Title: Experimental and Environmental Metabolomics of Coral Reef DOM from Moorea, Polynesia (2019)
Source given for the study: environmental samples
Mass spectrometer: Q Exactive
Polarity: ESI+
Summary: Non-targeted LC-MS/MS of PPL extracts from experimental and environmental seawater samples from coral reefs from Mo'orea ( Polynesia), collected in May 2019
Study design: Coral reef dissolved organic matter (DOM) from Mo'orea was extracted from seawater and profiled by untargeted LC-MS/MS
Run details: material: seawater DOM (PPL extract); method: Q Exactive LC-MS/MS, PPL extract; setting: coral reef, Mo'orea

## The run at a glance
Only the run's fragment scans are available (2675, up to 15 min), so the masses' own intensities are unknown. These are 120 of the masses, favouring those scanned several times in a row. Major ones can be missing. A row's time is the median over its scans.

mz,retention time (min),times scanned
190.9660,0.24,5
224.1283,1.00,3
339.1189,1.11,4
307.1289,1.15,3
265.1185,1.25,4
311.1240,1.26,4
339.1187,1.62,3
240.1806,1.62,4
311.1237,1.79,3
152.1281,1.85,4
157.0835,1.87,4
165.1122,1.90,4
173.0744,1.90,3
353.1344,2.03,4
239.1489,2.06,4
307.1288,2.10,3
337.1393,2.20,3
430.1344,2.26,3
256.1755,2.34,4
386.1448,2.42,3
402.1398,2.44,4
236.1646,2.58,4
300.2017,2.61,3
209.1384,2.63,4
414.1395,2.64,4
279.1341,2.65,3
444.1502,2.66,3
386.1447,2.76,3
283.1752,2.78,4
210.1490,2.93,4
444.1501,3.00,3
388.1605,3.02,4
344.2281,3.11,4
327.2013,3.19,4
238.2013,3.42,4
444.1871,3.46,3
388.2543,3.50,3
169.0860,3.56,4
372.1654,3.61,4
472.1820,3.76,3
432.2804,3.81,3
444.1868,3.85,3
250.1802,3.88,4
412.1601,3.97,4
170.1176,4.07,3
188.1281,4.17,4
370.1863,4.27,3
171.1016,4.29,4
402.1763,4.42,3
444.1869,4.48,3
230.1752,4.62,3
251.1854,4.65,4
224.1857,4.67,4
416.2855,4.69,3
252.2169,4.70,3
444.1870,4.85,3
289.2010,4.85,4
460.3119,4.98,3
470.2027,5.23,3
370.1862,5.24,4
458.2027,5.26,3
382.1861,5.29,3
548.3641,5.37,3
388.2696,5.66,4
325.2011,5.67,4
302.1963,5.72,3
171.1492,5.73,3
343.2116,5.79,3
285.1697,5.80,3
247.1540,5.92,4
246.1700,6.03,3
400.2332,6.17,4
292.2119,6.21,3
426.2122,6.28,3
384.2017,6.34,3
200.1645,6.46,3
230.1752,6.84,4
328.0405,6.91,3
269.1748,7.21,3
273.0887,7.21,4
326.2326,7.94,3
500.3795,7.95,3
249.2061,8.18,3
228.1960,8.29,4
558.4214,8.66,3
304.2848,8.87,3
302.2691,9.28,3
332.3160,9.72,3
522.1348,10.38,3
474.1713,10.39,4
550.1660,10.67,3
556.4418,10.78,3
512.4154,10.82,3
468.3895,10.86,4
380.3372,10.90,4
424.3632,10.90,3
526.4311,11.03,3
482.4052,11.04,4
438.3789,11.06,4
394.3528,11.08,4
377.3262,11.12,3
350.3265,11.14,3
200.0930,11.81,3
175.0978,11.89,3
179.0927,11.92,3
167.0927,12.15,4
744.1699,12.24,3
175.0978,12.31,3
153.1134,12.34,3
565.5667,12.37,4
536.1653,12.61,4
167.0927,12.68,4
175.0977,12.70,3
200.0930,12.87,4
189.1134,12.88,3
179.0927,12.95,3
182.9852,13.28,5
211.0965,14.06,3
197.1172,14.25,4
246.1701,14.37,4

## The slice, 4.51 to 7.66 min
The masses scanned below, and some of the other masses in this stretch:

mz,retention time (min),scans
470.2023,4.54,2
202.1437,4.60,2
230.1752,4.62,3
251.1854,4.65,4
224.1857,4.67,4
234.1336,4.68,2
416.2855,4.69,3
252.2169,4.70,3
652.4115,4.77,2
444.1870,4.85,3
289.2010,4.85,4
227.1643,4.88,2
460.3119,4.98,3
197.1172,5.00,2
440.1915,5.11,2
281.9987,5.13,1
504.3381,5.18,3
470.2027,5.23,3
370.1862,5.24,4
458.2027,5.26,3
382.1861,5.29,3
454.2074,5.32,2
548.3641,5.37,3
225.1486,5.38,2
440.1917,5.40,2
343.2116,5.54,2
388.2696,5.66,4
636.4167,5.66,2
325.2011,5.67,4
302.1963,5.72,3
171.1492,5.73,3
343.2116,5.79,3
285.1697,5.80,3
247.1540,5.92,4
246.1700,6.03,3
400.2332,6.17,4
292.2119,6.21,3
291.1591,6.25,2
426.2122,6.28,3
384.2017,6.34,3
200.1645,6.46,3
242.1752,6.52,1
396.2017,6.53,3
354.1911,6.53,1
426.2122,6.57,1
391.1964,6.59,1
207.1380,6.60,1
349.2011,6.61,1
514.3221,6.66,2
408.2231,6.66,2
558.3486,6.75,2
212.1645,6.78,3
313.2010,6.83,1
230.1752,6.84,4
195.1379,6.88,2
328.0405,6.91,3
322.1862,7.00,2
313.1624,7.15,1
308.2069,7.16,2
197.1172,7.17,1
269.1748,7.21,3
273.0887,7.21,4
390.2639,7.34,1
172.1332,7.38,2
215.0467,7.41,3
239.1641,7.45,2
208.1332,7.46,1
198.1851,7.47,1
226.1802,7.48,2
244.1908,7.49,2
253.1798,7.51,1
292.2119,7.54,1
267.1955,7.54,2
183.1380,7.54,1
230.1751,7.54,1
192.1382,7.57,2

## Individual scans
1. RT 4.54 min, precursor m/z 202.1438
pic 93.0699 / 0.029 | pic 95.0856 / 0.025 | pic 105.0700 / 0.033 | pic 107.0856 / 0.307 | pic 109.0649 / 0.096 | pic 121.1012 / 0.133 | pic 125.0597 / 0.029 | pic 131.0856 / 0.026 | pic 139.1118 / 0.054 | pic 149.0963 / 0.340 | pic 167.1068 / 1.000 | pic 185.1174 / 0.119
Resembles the [M+NH4]+ spectrum of gamma-Decalactone (CCCCCCC1CCC(=O)O1, m/z 188.1645); the precursor differs by +O -H2. 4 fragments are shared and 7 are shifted. That gives C10H16O3 ([M+NH4]+). The link is tentative.
Assigned peaks:
  185.1174 C10H17O3+ (NH3 lost)
  167.1068 C10H15O2+ (H2O + NH3 lost)
  149.0963 C10H13O+ (2 H2O + NH3 lost)
  125.0597 C7H9O2+
  109.0649 C7H9O+
  107.0856 C8H11+
  95.0856 C7H11+
  93.0699 C7H9+

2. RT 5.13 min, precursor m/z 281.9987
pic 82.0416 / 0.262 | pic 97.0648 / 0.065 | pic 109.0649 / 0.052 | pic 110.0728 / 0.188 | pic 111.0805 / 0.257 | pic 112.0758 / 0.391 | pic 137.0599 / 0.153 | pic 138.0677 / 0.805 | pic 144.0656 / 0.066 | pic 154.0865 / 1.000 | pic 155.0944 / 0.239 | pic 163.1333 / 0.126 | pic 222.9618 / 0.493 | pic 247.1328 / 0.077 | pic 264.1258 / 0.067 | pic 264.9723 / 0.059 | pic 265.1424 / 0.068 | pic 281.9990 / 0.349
Formula: undetermined. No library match.

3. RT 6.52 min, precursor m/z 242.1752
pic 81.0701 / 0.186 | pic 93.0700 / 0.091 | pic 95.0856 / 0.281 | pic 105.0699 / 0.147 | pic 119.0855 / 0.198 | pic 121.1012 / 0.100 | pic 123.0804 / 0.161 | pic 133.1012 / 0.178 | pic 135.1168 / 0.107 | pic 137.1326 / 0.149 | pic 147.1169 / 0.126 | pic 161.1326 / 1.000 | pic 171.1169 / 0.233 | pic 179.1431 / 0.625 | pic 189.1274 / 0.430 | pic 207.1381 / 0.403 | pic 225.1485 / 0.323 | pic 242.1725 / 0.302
Composition C13H24NO3+; not identified further. Confidence 0.99.
Assigned peaks:
  242.1725 precursor
  225.1485 C13H21O3+ (NH3 lost)
  207.1381 C13H19O2+ (H2O + NH3 lost)
  189.1274 C13H17O+ (2 H2O + NH3 lost)
  179.1431 C12H19O+ (CH5NO2 lost)
  171.1169 C13H15+
  161.1326 C12H17+
  147.1169 C11H15+
  137.1326 C10H17+
  135.1168 C10H15+
  133.1012 C10H13+
  123.0804 C8H11O+
  121.1012 C9H13+
  119.0855 C9H11+
  105.0699 C8H9+
  95.0856 C7H11+
  93.0700 C7H9+
  81.0701 C6H9+

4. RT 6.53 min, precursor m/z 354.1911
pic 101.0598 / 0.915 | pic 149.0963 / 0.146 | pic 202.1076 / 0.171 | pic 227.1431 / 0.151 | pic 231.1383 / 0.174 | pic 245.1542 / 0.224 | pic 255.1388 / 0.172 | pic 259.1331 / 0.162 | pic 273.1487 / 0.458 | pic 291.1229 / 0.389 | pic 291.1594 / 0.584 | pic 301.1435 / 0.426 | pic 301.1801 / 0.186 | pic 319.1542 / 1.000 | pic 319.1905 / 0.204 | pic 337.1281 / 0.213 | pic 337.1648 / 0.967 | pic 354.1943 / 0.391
Likely formula C18H24O6 ([M+NH4]+, ion C18H28NO6+). Confidence 0.95.
Assigned peaks:
  354.1943 precursor
  337.1648 C18H25O6+ (NH3 lost)
  319.1542 C18H23O5+ (H2O + NH3 lost)
  301.1435 C18H21O4+ (2 H2O + NH3 lost)
  291.1594 C17H23O4+ (CH5NO2 lost)
  291.1229 C16H19O5+
  273.1487 C17H21O3+
  259.1331 C16H19O3+
  255.1388 C17H19O2+
  245.1542 C16H21O2+
  231.1383 C15H19O2+
  227.1431 C16H19O+
  202.1076 C9H16NO4+
  149.0963 C10H13O+
  101.0598 C5H9O2+

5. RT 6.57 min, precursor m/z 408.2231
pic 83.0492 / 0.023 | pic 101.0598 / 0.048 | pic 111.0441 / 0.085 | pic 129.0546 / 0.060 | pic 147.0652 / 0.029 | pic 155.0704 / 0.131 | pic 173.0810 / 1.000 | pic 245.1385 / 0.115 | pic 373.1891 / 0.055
Likely formula C18H30O9 ([M+NH4]+, ion C18H34NO9+). Confidence 0.98.
Assigned peaks:
  245.1385 C12H21O5+
  173.0810 C8H13O4+
  155.0704 C8H11O3+
  129.0546 C6H9O3+
  111.0441 C6H7O2+
  101.0598 C5H9O2+
Possible structures for C18H30O9 [M+NH4]+ (probability):
  O=C(O)CCCCC(=O)OCCCCOC(=O)CCCCC(=O)OCCO (in silico), p=0.13
  not listed, p=0.87

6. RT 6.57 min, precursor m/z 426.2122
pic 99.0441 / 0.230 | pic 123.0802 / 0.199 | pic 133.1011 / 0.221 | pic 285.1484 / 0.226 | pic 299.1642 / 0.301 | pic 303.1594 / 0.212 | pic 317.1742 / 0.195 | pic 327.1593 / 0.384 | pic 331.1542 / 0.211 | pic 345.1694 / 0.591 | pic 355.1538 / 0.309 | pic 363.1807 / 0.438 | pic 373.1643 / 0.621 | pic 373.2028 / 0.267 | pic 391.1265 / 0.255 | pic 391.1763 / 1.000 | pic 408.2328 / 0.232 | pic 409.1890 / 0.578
Likely formula C21H28O8 ([M+NH4]+, ion C21H32NO8+). Confidence 0.95.
Assigned peaks:
  391.1763 C21H27O7+ (H2O + NH3 lost)
  373.1643 C21H25O6+ (2 H2O + NH3 lost)
  363.1807 C20H27O6+ (CH5NO2 lost)
  355.1538 C21H23O5+
  345.1694 C20H25O5+
  331.1542 C19H23O5+
  327.1593 C20H23O4+
  317.1742 C19H25O4+
  303.1594 C18H23O4+
  299.1642 C19H23O3+
  285.1484 C18H21O3+
  133.1011 C10H13+
  123.0802 C8H11O+
  99.0441 C5H7O2+

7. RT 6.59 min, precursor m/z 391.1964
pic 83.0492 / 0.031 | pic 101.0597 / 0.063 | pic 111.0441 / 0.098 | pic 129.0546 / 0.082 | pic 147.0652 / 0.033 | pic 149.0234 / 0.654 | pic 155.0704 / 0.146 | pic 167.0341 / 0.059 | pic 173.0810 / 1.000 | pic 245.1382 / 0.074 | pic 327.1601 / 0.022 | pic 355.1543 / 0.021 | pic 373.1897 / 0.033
Appears at about the same time as scan 5, and the two masses fit one molecule, C18H30O9, as [M+NH4]+ there and [M+H]+ here. The ion is then C18H31O9+.
Assigned peaks:
  245.1382 C12H21O5+
  173.0810 C8H13O4+
  167.0341 C8H7O4+
  155.0704 C8H11O3+
  149.0234 C8H5O3+
  129.0546 C6H9O3+
  111.0441 C6H7O2+
  101.0597 C5H9O2+

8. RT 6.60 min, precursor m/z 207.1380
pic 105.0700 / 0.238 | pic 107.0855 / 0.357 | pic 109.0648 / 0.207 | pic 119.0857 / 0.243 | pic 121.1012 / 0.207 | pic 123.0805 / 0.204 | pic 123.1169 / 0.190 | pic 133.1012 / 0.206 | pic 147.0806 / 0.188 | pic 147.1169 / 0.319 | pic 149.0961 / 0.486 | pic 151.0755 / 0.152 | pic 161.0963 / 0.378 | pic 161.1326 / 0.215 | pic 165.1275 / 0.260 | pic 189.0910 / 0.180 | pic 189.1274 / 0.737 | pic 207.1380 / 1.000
Composition C13H19O2+; not identified further. Confidence 1.00.
Assigned peaks:
  207.1380 precursor
  189.1274 C13H17O+ (H2O lost)
  165.1275 C11H17O+ (C2H2O lost)
  161.1326 C12H17+ (CH2O2 lost)
  161.0963 C11H13O+ (C2H6O lost)
  151.0755 C9H11O2+ (C4H8 lost)
  149.0961 C10H13O+ (C3H6O lost)
  147.1169 C11H15+ (C2H4O2 lost)
  147.0806 C10H11O+ (C3H8O lost)
  133.1012 C10H13+ (C3H6O2 lost)
  123.1169 C9H15+ (C4H4O2 lost)
  123.0805 C8H11O+ (C5H8O lost)
  121.1012 C9H13+ (C4H6O2 lost)
  119.0857 C9H11+ (C4H8O2 lost)
  109.0648 C7H9O+ (C6H10O lost)
  107.0855 C8H11+
  105.0700 C8H9+

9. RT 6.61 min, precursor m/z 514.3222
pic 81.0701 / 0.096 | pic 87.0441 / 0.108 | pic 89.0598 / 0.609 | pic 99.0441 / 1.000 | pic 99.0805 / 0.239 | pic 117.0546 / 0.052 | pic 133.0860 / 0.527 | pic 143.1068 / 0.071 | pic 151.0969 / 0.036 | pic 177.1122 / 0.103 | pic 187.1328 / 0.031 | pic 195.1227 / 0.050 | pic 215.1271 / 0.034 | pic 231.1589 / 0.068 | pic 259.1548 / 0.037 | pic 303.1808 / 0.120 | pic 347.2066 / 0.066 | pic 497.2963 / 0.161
Likely formula C23H44O11 ([M+NH4]+, ion C23H48NO11+). Confidence 0.96.
Assigned peaks:
  497.2963 C23H45O11+ (NH3 lost)
  231.1589 C12H23O4+
  195.1227 C8H19O5+
  177.1122 C8H17O4+
  143.1068 C8H15O2+
  133.0860 C6H13O3+
  117.0546 C5H9O3+
  99.0805 C6H11O+
  99.0441 C5H7O2+
  89.0598 C4H9O2+
  87.0441 C4H7O2+
  81.0701 C6H9+

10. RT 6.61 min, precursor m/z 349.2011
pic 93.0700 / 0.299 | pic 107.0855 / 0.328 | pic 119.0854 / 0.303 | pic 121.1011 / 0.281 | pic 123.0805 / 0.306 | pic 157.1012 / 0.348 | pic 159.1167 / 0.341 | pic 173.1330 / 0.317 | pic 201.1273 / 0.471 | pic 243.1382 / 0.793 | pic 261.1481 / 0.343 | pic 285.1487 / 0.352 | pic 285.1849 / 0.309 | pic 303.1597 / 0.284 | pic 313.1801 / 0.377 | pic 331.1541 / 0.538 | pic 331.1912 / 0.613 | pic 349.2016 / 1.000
Composition C20H29O5+; not identified further. Confidence 1.00.
Assigned peaks:
  349.2016 precursor
  331.1912 C20H27O4+ (H2O lost)
  313.1801 C20H25O3+ (2 H2O lost)
  303.1597 C18H23O4+ (C2H6O lost)
  285.1849 C19H25O2+ (CH2O2 + H2O lost)
  285.1487 C18H21O3+
  261.1481 C16H21O3+ (C4H8O2 lost)
  243.1382 C16H19O2+
  201.1273 C14H17O+
  173.1330 C13H17+
  159.1167 C12H15+
  157.1012 C12H13+
  123.0805 C8H11O+
  121.1011 C9H13+
  119.0854 C9H11+
  107.0855 C8H11+
  93.0700 C7H9+

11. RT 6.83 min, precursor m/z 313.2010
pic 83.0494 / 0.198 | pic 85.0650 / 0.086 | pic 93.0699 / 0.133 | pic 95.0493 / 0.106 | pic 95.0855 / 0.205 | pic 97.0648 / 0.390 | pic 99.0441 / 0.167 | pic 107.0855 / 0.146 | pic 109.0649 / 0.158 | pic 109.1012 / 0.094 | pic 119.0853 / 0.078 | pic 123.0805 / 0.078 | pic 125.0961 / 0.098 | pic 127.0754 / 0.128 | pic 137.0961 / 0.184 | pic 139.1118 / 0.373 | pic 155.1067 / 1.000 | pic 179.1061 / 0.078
Composition C17H29O5+; not identified further. Confidence 0.99.
Assigned peaks:
  179.1061 C11H15O2+
  155.1067 C9H15O2+
  139.1118 C9H15O+
  137.0961 C9H13O+
  127.0754 C7H11O2+
  125.0961 C8H13O+
  123.0805 C8H11O+
  119.0853 C9H11+
  109.1012 C8H13+
  109.0649 C7H9O+
  107.0855 C8H11+
  99.0441 C5H7O2+
  97.0648 C6H9O+
  95.0855 C7H11+
  95.0493 C6H7O+
  93.0699 C7H9+
  85.0650 C5H9O+
  83.0494 C5H7O+

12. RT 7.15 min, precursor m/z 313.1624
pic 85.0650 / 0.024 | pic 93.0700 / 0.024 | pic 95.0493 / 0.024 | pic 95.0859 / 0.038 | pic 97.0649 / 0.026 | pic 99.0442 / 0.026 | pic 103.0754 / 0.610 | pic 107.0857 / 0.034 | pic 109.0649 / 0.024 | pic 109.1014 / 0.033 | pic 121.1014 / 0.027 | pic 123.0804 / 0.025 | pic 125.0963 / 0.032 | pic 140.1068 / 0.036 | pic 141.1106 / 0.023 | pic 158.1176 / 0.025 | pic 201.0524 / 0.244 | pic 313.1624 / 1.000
Likely formula C14H26O6 ([M+Na]+, ion C14H26NaO6+). Another ion of the same compound would help confirm this. Confidence 0.93.
Assigned peaks:
  313.1624 precursor
  125.0963 C8H13O+
  123.0804 C8H11O+
  121.1014 C9H13+
  109.1014 C8H13+
  107.0857 C8H11+
  103.0754 C5H11O2+
  99.0442 C5H7O2+
  97.0649 C6H9O+
  95.0859 C7H11+

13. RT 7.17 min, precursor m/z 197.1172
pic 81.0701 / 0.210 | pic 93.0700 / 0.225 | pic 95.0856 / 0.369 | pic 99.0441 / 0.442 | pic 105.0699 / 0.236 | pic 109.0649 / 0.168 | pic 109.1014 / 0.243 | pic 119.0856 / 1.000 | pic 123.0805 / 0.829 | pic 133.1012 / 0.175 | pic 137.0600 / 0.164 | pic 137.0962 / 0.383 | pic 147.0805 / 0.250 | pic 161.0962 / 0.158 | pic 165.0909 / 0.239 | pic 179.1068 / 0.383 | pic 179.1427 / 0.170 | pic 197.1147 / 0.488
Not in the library, but it fragments like Methyl jasmonate (CCC=CCC1C(=O)CCC1CC(=O)OC) offset by -28.0313 = -C2H4. 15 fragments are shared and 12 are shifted. Likely C11H16O3, observed as [M+H]+. Treat the relationship as a lead only.
Assigned peaks:
  179.1068 C11H15O2+ (H2O lost)
  165.0909 C10H13O2+ (CH4O lost)
  161.0962 C11H13O+ (2 H2O lost)
  147.0805 C10H11O+
  137.0962 C9H13O+ (C2H4O2 lost)
  137.0600 C8H9O2+ (C3H8O lost)
  133.1012 C10H13+ (CH2O2 + H2O lost)
  123.0805 C8H11O+ (C3H6O2 lost)
  119.0856 C9H11+ (C2H6O3 lost)
  109.1014 C8H13+ (C3H4O3 lost)
  109.0649 C7H9O+ (C4H8O2 lost)
  105.0699 C8H9+ (C3H8O3 lost)
  95.0856 C7H11+
  93.0700 C7H9+
  81.0701 C6H9+

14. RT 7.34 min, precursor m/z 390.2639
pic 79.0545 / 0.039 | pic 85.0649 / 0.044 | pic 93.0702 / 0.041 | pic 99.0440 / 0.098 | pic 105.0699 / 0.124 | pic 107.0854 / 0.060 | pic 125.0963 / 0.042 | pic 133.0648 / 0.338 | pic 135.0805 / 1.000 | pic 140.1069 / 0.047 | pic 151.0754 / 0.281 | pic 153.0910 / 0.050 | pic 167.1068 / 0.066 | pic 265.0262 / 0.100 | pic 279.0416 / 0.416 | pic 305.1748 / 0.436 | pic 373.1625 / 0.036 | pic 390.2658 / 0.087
Composition C23H36NO4+; not identified further. Confidence 0.97.
Assigned peaks:
  390.2658 precursor
  305.1748 C18H25O4+ (C5H11N lost)
  167.1068 C10H15O2+
  153.0910 C9H13O2+
  151.0754 C9H11O2+
  140.1069 C8H14NO+
  135.0805 C9H11O+
  133.0648 C9H9O+
  125.0963 C8H13O+
  107.0854 C8H11+
  105.0699 C8H9+
  99.0440 C5H7O2+
  93.0702 C7H9+
  85.0649 C5H9O+

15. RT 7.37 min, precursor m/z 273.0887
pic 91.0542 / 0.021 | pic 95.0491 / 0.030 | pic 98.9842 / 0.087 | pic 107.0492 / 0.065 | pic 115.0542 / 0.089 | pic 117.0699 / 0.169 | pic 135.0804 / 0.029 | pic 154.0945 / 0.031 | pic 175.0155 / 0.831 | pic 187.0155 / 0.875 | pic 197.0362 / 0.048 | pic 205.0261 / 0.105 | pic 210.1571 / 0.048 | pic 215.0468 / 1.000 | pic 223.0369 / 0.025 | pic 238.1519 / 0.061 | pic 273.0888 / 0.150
Composition C14H18KO3+; not identified further. Another ion of the same compound would help confirm this. Confidence 0.96.
Assigned peaks:
  273.0888 precursor
  215.0468 C11H12KO2+ (C3H6O lost)
  205.0261 C9H10KO3+ (C5H8 lost)
  197.0362 C11H10KO+ (C3H8O2 lost)
  187.0155 C9H8KO2+ (C5H10O lost)
  175.0155 C8H8KO2+ (C6H10O lost)
  117.0699 C9H9+
  115.0542 C9H7+
  107.0492 C7H7O+
  98.9842 C2H4KO2+

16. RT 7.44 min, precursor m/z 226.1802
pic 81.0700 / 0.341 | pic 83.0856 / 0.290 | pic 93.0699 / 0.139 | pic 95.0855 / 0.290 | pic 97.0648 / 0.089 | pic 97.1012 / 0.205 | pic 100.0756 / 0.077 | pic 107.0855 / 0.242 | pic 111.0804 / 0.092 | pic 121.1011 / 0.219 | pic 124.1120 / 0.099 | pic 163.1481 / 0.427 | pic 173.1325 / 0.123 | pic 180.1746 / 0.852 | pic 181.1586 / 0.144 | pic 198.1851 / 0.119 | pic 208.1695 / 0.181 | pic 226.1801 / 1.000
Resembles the [M+H-H2O]+ spectrum of Brassylic acid (O=C(O)CCCCCCCCCCCC(=O)O, m/z 227.1642); the precursor differs by +HN -O. (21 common, 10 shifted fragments) That gives C13H24NO2+. Most simply O replaced by NH (such as acid to amide), position undetermined. The scaffold is a hypothesis.
Assigned peaks:
  226.1801 precursor
  208.1695 C13H22NO+ (H2O lost)
  181.1586 C12H21O+ (CH3NO lost)
  180.1746 C12H22N+ (CH2O2 lost)
  173.1325 C13H17+ (2 H2O + NH3 lost)
  163.1481 C12H19+ (CH5NO2 lost)
  124.1120 C8H14N+
  121.1011 C9H13+
  111.0804 C7H11O+
  107.0855 C8H11+
  100.0756 C5H10NO+
  97.1012 C7H13+
  97.0648 C6H9O+
  95.0855 C7H11+
  93.0699 C7H9+
  83.0856 C6H11+
  81.0700 C6H9+

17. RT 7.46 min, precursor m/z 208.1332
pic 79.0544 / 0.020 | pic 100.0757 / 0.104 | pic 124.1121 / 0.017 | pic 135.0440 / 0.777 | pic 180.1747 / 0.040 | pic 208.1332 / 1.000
Composition C12H18NO2+; not identified further. Confidence 1.00. Likely class: Benzene and substituted derivatives.
Assigned peaks:
  208.1332 precursor
  135.0440 C8H7O2+ (C4H11N lost)
  100.0757 C5H10NO+

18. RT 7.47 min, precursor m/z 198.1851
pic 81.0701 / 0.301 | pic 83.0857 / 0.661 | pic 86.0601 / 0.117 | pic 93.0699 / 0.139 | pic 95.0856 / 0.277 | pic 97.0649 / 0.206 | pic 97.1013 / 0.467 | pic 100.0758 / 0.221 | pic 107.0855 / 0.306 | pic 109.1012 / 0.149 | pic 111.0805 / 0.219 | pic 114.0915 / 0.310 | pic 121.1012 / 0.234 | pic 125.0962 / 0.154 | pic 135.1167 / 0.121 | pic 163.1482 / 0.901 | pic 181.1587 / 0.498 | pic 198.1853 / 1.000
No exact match. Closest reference: 3-hydroxylauric acid, CCCCCCCCCC(O)CC(=O)O ([M+H-H2O]+ 199.1693), shifted by -0.9840 (+HN -O). 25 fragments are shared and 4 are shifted. That gives C12H24NO+. Suggests O replaced by NH (such as acid to amide).
Assigned peaks:
  198.1853 precursor
  181.1587 C12H21O+ (NH3 lost)
  163.1482 C12H19+ (H2O + NH3 lost)
  135.1167 C10H15+
  125.0962 C8H13O+ (C4H11N lost)
  121.1012 C9H13+
  114.0915 C6H12NO+ (C6H12 lost)
  111.0805 C7H11O+ (C5H13N lost)
  109.1012 C8H13+ (C4H11NO lost)
  107.0855 C8H11+
  100.0758 C5H10NO+ (C7H14 lost)
  97.1013 C7H13+
  97.0649 C6H9O+
  95.0856 C7H11+
  93.0699 C7H9+
  86.0601 C4H8NO+
  83.0857 C6H11+
  81.0701 C6H9+

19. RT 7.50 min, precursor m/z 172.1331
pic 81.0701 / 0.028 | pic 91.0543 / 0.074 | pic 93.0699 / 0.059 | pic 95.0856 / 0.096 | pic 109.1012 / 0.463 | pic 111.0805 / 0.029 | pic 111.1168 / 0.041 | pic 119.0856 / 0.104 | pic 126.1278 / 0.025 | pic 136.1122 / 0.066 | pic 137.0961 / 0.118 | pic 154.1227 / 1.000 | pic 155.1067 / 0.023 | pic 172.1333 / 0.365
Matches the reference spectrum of gabapentin. Formula C9H17NO2, ion [M+H]+, structure NCC1(CC(=O)O)CCCCC1.
Assigned peaks:
  172.1333 precursor
  155.1067 C9H15O2+ (NH3 lost)
  154.1227 C9H16NO+ (H2O lost)
  137.0961 C9H13O+ (H2O + NH3 lost)
  136.1122 C9H14N+ (2 H2O lost)
  126.1278 C8H16N+ (CH2O2 lost)
  119.0856 C9H11+ (2 H2O + NH3 lost)
  109.1012 C8H13+ (CH5NO2 lost)
  95.0856 C7H11+ (C2H7NO2 lost)
  93.0699 C7H9+
  91.0543 C7H7+
  81.0701 C6H9+ (C3H9NO2 lost)

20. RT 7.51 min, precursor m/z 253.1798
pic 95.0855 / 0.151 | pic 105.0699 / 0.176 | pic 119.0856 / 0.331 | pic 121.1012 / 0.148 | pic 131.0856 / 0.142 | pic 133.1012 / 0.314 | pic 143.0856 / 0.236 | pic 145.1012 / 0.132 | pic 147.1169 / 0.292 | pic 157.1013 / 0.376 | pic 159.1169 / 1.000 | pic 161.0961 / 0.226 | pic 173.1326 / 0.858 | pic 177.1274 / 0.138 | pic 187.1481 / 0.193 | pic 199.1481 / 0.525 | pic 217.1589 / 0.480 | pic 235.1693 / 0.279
Likely formula C15H24O3 ([M+H]+, ion C15H25O3+). Confidence 0.84.
Assigned peaks:
  235.1693 C15H23O2+ (H2O lost)
  217.1589 C15H21O+ (2 H2O lost)
  199.1481 C15H19+ (3 H2O lost)
  187.1481 C14H19+
  177.1274 C12H17O+ (C3H8O2 lost)
  173.1326 C13H17+
  159.1169 C12H15+
  157.1013 C12H13+
  147.1169 C11H15+
  133.1012 C10H13+
  131.0856 C10H11+
  121.1012 C9H13+
  119.0856 C9H11+
  105.0699 C8H9+
  95.0855 C7H11+

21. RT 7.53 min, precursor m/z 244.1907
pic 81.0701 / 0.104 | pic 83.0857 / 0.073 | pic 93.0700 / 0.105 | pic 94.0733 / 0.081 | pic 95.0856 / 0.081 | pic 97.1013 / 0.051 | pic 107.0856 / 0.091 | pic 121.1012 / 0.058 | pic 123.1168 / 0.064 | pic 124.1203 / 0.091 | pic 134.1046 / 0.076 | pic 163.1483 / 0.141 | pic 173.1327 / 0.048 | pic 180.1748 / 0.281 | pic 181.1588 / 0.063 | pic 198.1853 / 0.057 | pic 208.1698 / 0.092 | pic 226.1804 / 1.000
Likely formula C13H25NO3 ([M+H]+, ion C13H26NO3+). Confidence 0.96.
Assigned peaks:
  226.1804 C13H24NO2+ (H2O lost)
  208.1698 C13H22NO+ (2 H2O lost)
  198.1853 C12H24NO+ (CH2O2 lost)
  181.1588 C12H21O+ (CH5NO2 lost)
  180.1748 C12H22N+ (CH2O2 + H2O lost)
  173.1327 C13H17+
  163.1483 C12H19+
  123.1168 C9H15+
  121.1012 C9H13+
  107.0856 C8H11+
  97.1013 C7H13+
  95.0856 C7H11+
  93.0700 C7H9+
  83.0857 C6H11+
  81.0701 C6H9+
Possible structures for C13H25NO3 [M+H]+ (probability):
  13-amino-13-oxotridecanoic acid, NC(=O)CCCCCCCCCCCC(=O)O (in silico), p=0.21
  not listed, p=0.79

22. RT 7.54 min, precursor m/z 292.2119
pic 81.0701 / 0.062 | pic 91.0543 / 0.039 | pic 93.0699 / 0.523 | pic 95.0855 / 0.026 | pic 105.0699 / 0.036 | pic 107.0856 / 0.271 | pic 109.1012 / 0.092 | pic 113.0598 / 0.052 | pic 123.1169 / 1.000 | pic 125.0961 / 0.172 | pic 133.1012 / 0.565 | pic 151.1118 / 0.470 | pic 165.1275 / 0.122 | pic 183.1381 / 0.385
Composition C14H30NO5+; not identified further. Confidence 0.96.
Assigned peaks:
  183.1381 C11H19O2+
  165.1275 C11H17O+
  151.1118 C10H15O+
  133.1012 C10H13+
  125.0961 C8H13O+
  123.1169 C9H15+
  113.0598 C6H9O2+
  109.1012 C8H13+
  107.0856 C8H11+
  93.0699 C7H9+
  81.0701 C6H9+

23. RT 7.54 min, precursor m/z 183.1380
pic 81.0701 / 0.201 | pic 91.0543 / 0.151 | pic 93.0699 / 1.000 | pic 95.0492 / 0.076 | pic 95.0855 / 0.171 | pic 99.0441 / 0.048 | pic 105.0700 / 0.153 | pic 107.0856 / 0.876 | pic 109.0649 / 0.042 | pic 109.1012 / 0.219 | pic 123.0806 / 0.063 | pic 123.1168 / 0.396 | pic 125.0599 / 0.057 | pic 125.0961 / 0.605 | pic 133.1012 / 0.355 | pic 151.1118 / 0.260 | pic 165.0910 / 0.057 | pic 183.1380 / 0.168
Composition C11H19O2+; not identified further. Confidence 1.00.
Assigned peaks:
  183.1380 precursor
  151.1118 C10H15O+ (CH4O lost)
  133.1012 C10H13+
  125.0961 C8H13O+ (C3H6O lost)
  125.0599 C7H9O2+ (C4H10 lost)
  123.1168 C9H15+ (C2H4O2 lost)
  123.0806 C8H11O+ (C3H8O lost)
  109.1012 C8H13+ (C3H6O2 lost)
  109.0649 C7H9O+ (C4H10O lost)
  107.0856 C8H11+ (C3H8O2 lost)
  105.0700 C8H9+
  99.0441 C5H7O2+ (C6H12 lost)
  95.0855 C7H11+ (C4H8O2 lost)
  95.0492 C6H7O+ (C5H12O lost)
  93.0699 C7H9+ (C4H10O2 lost)
  91.0543 C7H7+
  81.0701 C6H9+

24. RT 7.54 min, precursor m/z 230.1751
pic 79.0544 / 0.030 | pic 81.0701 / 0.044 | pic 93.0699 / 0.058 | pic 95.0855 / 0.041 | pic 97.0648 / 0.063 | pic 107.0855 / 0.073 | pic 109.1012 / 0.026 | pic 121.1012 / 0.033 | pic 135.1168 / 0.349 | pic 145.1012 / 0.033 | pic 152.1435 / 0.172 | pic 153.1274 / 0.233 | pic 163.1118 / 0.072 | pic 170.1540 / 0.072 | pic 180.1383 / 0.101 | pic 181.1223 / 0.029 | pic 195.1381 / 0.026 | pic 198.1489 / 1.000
Likely formula C12H23NO3 ([M+H]+, ion C12H24NO3+). Confidence 1.00. Likely class: Fatty Acyls.
Assigned peaks:
  198.1489 C11H20NO2+ (CH4O lost)
  180.1383 C11H18NO+
  170.1540 C10H20NO+ (C2H4O2 lost)
  163.1118 C11H15O+
  153.1274 C10H17O+ (C2H7NO2 lost)
  152.1435 C10H18N+ (C2H6O3 lost)
  135.1168 C10H15+
  107.0855 C8H11+
  97.0648 C6H9O+
  95.0855 C7H11+
  93.0699 C7H9+
  81.0701 C6H9+

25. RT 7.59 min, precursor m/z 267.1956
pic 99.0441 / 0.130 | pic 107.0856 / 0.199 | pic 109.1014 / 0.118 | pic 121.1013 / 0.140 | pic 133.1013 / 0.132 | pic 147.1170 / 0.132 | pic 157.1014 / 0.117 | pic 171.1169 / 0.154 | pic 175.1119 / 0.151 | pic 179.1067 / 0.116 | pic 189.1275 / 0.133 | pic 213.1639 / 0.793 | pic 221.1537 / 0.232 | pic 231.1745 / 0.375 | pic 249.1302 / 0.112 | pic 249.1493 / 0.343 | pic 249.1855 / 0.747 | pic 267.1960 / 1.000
Composition C16H27O3+; not identified further. Confidence 1.00.
Assigned peaks:
  267.1960 precursor
  249.1855 C16H25O2+ (H2O lost)
  231.1745 C16H23O+ (2 H2O lost)
  221.1537 C14H21O2+ (C2H6O lost)
  213.1639 C16H21+ (3 H2O lost)
  189.1275 C13H17O+
  179.1067 C11H15O2+ (C5H12O lost)
  171.1169 C13H15+
  147.1170 C11H15+
  133.1013 C10H13+
  121.1013 C9H13+
  109.1014 C8H13+
  107.0856 C8H11+
  99.0441 C5H7O2+

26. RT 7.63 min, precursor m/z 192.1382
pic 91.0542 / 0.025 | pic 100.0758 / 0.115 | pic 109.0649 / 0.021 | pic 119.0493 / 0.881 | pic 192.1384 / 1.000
[M+H]+ of C12H17NO: DEET, CCN(CC)C(=O)c1cccc(C)c1. Confidence 0.94. Likely class: Benzene and substituted derivatives.
Assigned peaks:
  192.1384 precursor
  119.0493 C8H7O+ from *C(=O)c1cccc(C)c1
  100.0758 C5H10NO+ from *C(=O)N(CC)CC
Possible structures for C12H17NO [M+H]+ (probability):
  DEET, CCN(CC)C(=O)c1cccc(C)c1, p=0.94
  not listed, p=0.06

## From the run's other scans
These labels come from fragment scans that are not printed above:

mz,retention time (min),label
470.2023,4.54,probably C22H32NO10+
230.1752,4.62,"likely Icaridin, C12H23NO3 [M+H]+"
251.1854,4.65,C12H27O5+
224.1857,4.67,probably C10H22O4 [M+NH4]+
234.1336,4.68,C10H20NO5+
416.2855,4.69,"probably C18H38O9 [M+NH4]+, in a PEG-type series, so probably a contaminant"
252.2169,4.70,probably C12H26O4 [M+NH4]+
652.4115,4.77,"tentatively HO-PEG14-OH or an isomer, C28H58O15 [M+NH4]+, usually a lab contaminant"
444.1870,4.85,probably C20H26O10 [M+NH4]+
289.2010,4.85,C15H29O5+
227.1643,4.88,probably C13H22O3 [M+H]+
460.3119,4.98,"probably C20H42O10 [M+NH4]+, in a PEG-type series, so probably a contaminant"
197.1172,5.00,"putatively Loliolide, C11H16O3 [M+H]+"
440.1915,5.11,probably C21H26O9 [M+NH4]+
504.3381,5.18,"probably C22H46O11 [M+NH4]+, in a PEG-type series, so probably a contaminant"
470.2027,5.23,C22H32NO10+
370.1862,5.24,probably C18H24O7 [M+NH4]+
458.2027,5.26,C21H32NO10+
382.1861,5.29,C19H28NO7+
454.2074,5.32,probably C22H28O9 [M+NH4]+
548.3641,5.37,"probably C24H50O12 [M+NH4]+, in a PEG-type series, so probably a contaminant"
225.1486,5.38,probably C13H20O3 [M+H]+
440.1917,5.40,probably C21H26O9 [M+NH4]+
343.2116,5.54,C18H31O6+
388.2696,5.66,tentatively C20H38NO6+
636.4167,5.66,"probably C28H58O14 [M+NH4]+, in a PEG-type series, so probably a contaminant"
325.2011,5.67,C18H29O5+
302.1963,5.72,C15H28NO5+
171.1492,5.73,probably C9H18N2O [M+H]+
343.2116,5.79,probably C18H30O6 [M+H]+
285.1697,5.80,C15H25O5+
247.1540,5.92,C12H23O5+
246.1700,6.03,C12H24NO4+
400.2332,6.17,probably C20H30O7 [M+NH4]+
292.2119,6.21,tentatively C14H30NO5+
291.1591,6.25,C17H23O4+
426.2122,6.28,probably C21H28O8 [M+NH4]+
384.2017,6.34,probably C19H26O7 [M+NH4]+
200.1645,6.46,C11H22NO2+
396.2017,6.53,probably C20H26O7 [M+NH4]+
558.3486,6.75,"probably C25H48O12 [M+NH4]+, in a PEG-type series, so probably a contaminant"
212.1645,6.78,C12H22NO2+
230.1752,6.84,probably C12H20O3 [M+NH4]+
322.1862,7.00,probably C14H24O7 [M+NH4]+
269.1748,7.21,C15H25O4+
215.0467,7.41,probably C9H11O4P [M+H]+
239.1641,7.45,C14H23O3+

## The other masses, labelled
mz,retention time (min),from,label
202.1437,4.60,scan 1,probably C10H16O3 [M+NH4]+
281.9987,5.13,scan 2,not assigned
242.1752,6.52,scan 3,C13H24NO3+
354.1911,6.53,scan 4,probably C18H24O6 [M+NH4]+
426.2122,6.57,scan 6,probably C21H28O8 [M+NH4]+
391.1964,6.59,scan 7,probably C18H30O9 [M+H]+
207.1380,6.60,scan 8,C13H19O2+
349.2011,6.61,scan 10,C20H29O5+
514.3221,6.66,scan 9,"probably C23H44O11 [M+NH4]+, in a PEG-type series, so probably a contaminant"
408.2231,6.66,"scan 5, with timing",probably [M+NH4]+ of the molecule that gives 391.1964 (C18H30O9)
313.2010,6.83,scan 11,C17H29O5+
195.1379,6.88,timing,probably [M+H-H2O]+ of the molecule that gives 230.1752 (C12H20O3)
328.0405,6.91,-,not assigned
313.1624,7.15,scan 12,probably C14H26O6 [M+Na]+
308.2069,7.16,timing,probably [M+NH4]+ of the molecule that gives 313.1624 (C14H26O6)
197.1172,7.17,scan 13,probably C11H16O3 [M+H]+
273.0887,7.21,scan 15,probably C14H18KO3+
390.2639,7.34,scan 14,C23H36NO4+
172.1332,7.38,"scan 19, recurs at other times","putatively gabapentin, C9H17NO2 [M+H]+ (perhaps background, or a peak's tail)"
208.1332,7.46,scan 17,C12H18NO2+
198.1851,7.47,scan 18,C12H24NO+
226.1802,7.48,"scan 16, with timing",probably [M+H-H2O]+ of the molecule that gives 244.1908 (C13H25NO3)
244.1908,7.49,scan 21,probably C13H25NO3 [M+H]+
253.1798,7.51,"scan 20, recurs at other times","probably C15H24O3 [M+H]+ (perhaps background, or a peak's tail)"
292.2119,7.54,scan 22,C14H30NO5+
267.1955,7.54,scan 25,C16H27O3+
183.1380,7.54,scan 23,C11H19O2+
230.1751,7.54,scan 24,probably C12H23NO3 [M+H]+
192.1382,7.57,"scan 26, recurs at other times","DEET, C12H17NO [M+H]+ (perhaps background, or a peak's tail)"

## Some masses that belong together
- At 6.59 min, 2 masses probably come from one molecule, C18H30O9: 391.1964 [M+H]+ and 408.2231 [M+NH4]+.
- At 6.84 min, 2 masses probably come from one molecule, C12H20O3: 230.1752 [M+NH4]+ and 195.1379 [M+H-H2O]+.
- At 7.15 min, 2 masses probably come from one molecule, C14H26O6: 313.1624 [M+Na]+ and 308.2069 [M+NH4]+.
- At 7.49 min, 2 masses probably come from one molecule, C13H25NO3: 244.1908 [M+H]+ and 226.1802 [M+H-H2O]+.